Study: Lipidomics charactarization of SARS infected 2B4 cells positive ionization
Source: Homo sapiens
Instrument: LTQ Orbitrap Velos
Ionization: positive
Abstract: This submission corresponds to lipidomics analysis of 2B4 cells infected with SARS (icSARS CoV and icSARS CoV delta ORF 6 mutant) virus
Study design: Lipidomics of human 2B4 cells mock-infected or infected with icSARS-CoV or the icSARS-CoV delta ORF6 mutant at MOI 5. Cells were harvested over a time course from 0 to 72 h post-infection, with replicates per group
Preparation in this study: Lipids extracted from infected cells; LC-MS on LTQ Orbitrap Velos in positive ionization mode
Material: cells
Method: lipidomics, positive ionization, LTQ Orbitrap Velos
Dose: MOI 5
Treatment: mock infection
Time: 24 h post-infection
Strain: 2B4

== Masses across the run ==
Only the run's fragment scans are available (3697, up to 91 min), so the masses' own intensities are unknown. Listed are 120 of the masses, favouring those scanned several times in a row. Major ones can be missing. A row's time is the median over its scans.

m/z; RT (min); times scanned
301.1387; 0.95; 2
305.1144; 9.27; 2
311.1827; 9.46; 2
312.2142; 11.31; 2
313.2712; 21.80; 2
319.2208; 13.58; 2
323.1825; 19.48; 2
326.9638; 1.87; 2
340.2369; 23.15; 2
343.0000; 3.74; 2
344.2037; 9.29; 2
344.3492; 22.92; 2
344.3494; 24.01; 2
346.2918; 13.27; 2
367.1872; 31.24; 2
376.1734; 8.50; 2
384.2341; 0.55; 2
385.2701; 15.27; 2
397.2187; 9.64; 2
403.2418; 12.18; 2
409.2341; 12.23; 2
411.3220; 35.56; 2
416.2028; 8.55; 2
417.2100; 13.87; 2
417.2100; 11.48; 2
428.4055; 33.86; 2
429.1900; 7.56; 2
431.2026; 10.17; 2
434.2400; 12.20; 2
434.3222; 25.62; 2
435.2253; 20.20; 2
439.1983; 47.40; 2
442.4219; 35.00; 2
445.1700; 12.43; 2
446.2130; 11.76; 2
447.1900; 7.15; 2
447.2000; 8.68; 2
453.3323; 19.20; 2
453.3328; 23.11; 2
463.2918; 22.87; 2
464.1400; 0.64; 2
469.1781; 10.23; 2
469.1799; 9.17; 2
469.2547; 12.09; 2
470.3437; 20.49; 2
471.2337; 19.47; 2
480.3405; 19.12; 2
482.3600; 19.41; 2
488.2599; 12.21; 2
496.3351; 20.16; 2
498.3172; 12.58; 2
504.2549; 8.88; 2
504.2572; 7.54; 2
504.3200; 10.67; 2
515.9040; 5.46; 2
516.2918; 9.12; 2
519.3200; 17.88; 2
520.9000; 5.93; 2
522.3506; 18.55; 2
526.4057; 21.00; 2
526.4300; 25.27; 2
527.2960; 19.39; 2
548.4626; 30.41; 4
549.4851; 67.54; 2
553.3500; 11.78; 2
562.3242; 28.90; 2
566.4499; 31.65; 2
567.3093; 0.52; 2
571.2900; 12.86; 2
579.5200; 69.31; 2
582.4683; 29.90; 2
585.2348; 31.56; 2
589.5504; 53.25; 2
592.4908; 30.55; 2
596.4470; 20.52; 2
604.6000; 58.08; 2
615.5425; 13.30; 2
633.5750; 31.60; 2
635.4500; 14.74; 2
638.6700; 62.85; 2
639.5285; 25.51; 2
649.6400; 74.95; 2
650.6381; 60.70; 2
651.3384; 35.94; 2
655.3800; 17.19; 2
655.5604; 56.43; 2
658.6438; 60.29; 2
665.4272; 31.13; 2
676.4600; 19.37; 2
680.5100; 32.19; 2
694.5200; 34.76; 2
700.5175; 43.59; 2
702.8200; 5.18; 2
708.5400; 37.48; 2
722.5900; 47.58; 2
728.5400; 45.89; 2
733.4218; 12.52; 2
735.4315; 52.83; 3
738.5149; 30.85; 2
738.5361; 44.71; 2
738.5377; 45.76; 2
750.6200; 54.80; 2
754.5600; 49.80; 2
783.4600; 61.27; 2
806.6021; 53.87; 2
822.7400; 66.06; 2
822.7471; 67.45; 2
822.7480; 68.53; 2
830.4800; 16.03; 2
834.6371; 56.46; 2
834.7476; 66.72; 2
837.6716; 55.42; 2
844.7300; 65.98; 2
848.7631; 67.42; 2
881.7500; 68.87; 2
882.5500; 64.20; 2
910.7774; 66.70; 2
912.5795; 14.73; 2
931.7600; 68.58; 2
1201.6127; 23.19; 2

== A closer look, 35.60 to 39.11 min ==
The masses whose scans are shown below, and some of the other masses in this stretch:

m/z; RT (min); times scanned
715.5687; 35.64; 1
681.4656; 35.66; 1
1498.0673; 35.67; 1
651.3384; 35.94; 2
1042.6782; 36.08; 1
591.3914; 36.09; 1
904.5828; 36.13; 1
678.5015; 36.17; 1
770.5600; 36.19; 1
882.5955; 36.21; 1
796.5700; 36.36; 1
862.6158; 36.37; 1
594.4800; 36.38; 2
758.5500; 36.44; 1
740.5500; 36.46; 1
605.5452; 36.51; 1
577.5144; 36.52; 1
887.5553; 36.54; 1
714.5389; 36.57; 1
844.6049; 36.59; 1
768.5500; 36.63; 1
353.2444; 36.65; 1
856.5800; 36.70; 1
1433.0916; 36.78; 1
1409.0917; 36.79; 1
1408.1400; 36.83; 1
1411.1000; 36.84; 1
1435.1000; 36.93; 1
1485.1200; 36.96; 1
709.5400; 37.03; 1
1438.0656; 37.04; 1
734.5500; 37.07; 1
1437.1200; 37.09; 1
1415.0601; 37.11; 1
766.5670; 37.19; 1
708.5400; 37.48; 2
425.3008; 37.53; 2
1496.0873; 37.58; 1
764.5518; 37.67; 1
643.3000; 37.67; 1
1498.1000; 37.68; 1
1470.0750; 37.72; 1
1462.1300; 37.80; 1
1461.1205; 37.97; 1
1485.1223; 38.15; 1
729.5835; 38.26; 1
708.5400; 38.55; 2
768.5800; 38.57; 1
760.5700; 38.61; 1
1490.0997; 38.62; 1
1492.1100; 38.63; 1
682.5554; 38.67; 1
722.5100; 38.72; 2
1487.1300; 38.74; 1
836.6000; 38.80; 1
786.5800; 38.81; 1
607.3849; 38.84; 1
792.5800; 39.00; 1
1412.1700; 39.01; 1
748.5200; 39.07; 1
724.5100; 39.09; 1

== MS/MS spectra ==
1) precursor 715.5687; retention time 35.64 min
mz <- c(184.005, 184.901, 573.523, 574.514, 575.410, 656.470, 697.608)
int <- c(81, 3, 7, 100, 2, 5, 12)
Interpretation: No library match. Ranked ion formulas (unconfirmed): C40H80N2O6P+ 0.50. The first would be C40H79N2O6P as [M+H]+.

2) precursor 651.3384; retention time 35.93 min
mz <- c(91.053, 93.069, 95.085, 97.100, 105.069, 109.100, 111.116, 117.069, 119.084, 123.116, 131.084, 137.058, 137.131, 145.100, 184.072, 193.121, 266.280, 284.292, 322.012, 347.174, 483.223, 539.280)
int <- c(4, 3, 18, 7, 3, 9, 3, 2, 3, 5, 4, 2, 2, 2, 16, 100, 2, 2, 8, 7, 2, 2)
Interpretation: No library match. No confident formula. Small ions: 123.116 C9H15+, 109.100 C8H13+, 97.100 C7H13+, 95.085 C7H11+.

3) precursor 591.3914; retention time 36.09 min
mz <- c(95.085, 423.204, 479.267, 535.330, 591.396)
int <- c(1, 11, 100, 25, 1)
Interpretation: Likely formula C38H55O3P ([M+H]+, ion C38H56O3P+). Confidence 0.82. Class: Benzene and substituted derivatives.
Peaks: 591.396 = precursor; 535.330 = C34H48O3P+ (C4H8 lost); 479.267 = C30H40O3P+; 423.204 = C26H32O3P+
Ranked candidates for C38H55O3P [M+H]+: (4-tert-butylphenyl) bis(2,4-ditert-butylphenyl) phosphite, CC(C)(C)c1ccc(OP(Oc2ccc(C(C)(C)C)cc2C(C)(C)C)Oc2ccc(C(C)(C)C)cc2C(C)(C)C)cc1: 0.12; not listed: 0.88

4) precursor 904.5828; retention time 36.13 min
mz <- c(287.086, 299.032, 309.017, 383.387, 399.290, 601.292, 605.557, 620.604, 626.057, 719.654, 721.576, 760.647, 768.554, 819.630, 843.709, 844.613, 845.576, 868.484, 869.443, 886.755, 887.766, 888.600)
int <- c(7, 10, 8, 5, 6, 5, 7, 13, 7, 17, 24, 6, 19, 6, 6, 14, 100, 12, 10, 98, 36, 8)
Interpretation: Ion formula probably C47H87NO13P+.

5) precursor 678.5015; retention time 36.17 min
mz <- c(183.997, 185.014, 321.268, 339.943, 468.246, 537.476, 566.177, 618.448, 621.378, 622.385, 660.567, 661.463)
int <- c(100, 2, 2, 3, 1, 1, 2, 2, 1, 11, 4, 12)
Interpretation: Ion formula probably C36H73NO8P+. A better scan would help confirm this. Much of the strong signal is not assigned to this ion.

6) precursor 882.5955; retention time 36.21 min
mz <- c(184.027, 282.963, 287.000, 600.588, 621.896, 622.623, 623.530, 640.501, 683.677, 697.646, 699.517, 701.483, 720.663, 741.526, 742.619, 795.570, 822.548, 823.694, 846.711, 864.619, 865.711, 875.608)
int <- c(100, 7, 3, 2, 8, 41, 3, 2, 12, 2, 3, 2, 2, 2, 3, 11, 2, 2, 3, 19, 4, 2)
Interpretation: A weak lead: PC 44:10, C52H84NO8P, [M+H]+. A better scan would help confirm this. Confidence 0.66.
Peaks: 622.623 = C44H80N+; 184.027 = C8H9O3P+•

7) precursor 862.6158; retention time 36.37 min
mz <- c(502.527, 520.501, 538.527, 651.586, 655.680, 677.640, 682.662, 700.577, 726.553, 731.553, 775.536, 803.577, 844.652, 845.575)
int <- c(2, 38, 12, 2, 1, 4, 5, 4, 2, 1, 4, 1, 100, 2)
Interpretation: Ion formula probably C46H88NO13+. A better scan would help confirm this. Much of the strong signal is not assigned to this ion.

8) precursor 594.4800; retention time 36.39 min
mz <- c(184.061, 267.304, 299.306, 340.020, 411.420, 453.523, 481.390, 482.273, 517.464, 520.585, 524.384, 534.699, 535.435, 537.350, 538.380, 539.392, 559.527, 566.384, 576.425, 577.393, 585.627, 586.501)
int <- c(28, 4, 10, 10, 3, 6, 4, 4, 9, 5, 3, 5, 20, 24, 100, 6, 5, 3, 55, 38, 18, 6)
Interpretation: Composition C32H69NO6P+; not identified further. A better scan would help confirm this. Much of the strong signal is not assigned to this ion.

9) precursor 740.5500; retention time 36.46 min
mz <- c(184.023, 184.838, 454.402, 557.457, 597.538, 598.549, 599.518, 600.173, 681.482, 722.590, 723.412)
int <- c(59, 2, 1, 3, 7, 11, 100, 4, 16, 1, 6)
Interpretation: Ion formula probably C42H79NO7P+. A better scan would help confirm this.

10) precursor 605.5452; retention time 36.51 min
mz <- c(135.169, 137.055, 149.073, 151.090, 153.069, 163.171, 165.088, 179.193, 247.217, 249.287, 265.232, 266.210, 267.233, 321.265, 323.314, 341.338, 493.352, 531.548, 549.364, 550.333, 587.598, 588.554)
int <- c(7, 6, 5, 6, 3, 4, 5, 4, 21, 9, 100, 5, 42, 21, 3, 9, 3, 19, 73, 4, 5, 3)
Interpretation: Composition C39H73O4+; not identified further. A better scan would help confirm this.

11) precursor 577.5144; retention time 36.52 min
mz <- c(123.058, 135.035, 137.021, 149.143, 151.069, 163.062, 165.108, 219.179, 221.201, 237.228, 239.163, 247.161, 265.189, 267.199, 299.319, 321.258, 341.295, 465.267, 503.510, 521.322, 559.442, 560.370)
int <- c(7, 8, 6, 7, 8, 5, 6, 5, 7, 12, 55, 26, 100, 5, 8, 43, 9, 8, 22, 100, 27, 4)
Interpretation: Ion formula probably C37H69O4+. A better scan would help confirm this.

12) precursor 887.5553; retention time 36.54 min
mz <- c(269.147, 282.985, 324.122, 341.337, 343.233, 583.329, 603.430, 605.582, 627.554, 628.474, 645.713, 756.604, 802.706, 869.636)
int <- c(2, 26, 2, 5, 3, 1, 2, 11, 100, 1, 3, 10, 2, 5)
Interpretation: Likely formula C45H85O13P ([M+Na]+, ion C45H85NaO13P+). Confidence 0.89. Class: Glycerophospholipids. A better scan would help confirm this.

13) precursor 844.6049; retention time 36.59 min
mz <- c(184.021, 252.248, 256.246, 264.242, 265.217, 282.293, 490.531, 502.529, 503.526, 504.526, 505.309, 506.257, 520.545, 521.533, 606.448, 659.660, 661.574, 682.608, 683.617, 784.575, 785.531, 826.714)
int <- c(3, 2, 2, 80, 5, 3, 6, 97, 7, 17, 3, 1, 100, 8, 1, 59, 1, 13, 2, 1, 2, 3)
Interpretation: Composition C46H86NO12+; not identified further. Confidence 0.95. Class: Sphingolipids. A better scan would help confirm this.
Peaks: 502.529 = C35H68N+; 490.531 = C34H68N+

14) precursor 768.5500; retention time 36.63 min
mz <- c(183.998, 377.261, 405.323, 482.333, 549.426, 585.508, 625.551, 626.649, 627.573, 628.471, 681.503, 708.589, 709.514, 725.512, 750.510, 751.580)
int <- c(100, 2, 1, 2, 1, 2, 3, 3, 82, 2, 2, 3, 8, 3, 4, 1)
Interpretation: Ion formula probably C43H79NO8P+. Much of the strong signal is not assigned to this ion.

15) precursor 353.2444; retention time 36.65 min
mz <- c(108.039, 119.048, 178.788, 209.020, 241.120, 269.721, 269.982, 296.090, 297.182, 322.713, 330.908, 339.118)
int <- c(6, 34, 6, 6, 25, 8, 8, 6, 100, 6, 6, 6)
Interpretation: Ion formula probably C24H33O2+. A better scan would help confirm this. Confidence 0.82.
Peaks: 297.182 = C20H25O2+ (C4H8 lost); 241.120 = C16H17O2+; 119.048 = C8H7O+

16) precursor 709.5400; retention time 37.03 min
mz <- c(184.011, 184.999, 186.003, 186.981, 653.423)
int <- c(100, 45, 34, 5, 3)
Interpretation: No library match. Ranked ion formulas (unconfirmed): C37H78N2O8P+ 0.08.

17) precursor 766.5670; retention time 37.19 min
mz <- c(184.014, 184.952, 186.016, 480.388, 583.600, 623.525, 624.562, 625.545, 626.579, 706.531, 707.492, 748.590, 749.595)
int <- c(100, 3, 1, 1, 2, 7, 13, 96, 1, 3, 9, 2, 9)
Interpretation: Ion formula probably C44H81NO7P+. A better scan would help confirm this.

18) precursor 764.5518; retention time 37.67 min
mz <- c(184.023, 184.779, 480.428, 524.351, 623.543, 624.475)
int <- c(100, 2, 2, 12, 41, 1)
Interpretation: Ion formula probably C44H79NO7P+.

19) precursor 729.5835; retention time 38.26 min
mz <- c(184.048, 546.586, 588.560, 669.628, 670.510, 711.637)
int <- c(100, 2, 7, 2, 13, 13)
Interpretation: Ion formula probably C41H82N2O6P+. A better scan would help confirm this. Confidence 0.68.
Peaks: 670.510 = C38H73NO6P+ (C3H9N lost)

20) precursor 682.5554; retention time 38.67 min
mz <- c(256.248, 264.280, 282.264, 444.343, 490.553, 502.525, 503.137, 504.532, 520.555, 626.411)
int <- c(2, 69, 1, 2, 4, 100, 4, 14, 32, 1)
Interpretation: Likely inorganic or metal-containing ion. A better scan would help confirm this. Confidence 0.78.

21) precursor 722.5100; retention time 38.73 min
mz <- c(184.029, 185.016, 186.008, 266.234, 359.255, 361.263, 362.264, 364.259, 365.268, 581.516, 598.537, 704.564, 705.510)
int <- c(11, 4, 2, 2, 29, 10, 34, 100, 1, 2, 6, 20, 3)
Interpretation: Ion formula probably C41H73NO7P+. A better scan would help confirm this. Confidence 0.78.
Peaks: 364.259 = C18H39NO4P+; 359.255 = C23H35O3+

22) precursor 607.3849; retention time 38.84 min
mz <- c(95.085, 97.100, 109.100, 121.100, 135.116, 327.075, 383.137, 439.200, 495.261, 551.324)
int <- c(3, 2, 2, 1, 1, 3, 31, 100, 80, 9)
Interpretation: Likely formula C38H55O4P ([M+H]+, ion C38H56O4P+). Confidence 0.87. Class: Organic phosphoric acids and derivatives.
Peaks: 551.324 = C34H48O4P+ (C4H8 lost); 495.261 = C30H40O4P+; 439.200 = C26H32O4P+; 383.137 = C22H24O4P+
Ranked candidates for C38H55O4P [M+H]+: CC(C)(C)c1ccc(OP(=O)(Oc2ccc(C(C)(C)C)cc2C(C)(C)C)Oc2ccc(C(C)(C)C)cc2C(C)(C)C)cc1 (in silico): 0.16; (2-tert-butylphenyl) bis(2,4-ditert-butylphenyl) phosphate, CC(C)(C)c1ccc(OP(=O)(Oc2ccccc2C(C)(C)C)Oc2ccc(C(C)(C)C)cc2C(C)(C)C)c(C(C)(C)C)c1: 0.04; not listed: 0.80

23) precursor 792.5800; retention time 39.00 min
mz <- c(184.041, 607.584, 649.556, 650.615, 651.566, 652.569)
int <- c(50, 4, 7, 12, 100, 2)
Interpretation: Ion formula probably C46H83NO7P+. Confidence 0.73.
Peaks: 651.566 = C44H75O3+

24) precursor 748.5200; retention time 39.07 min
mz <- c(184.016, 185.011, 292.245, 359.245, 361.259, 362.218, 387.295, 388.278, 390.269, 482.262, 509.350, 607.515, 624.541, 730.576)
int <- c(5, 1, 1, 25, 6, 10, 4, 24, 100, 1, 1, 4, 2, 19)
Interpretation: Ion formula probably C43H75NO7P+. A better scan would help confirm this.

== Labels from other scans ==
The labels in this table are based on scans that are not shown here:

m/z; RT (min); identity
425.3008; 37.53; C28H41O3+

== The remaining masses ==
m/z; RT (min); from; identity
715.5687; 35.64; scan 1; not assigned
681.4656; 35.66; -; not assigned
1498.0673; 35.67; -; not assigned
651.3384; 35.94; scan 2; not assigned
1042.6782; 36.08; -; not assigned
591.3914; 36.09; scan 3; probably C38H55O3P [M+H]+
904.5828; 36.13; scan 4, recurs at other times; tentatively C47H87NO13P+ (perhaps background, or a peak's tail)
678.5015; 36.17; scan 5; tentatively C36H73NO8P+ (the spectrum may be mixed)
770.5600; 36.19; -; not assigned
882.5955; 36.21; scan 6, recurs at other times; tentatively PC 44:10, C52H84NO8P [M+H]+ (perhaps background, or a peak's tail)
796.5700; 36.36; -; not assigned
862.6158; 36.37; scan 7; tentatively C46H88NO13+ (the spectrum may be mixed)
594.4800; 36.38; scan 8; probably C32H69NO6P+ (the spectrum may be mixed)
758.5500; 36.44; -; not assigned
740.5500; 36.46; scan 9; tentatively C42H79NO7P+
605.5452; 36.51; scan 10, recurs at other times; probably C39H73O4+ (perhaps background, or a peak's tail)
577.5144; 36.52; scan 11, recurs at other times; tentatively C37H69O4+ (perhaps background, or a peak's tail)
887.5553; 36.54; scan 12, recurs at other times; probably C45H85O13P [M+Na]+ (perhaps background, or a peak's tail)
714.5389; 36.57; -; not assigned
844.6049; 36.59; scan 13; probably C46H86NO12+
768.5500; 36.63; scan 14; tentatively C43H79NO8P+ (the spectrum may be mixed)
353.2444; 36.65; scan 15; tentatively C24H33O2+
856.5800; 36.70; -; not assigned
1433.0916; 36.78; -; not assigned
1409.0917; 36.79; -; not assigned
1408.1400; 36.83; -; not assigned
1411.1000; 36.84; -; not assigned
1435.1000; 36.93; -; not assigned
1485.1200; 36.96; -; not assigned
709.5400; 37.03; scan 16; not assigned
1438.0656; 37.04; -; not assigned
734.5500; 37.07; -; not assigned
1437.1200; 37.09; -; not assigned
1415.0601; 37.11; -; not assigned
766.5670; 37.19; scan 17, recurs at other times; tentatively C44H81NO7P+ (perhaps background, or a peak's tail)
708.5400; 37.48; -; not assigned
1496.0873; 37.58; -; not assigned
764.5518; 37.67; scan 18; tentatively C44H79NO7P+
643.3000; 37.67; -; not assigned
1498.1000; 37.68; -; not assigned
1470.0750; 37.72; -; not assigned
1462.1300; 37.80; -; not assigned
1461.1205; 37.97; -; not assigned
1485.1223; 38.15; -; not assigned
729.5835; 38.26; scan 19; tentatively C41H82N2O6P+
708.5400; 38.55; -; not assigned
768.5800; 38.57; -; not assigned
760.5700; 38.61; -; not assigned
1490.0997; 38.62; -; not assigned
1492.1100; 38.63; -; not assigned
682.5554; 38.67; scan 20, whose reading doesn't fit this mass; not assigned
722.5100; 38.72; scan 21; tentatively C41H73NO7P+
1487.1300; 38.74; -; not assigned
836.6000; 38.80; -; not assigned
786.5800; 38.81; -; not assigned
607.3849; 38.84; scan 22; probably C38H55O4P [M+H]+
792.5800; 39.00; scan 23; tentatively C46H83NO7P+
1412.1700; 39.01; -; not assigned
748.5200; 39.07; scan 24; tentatively C43H75NO7P+
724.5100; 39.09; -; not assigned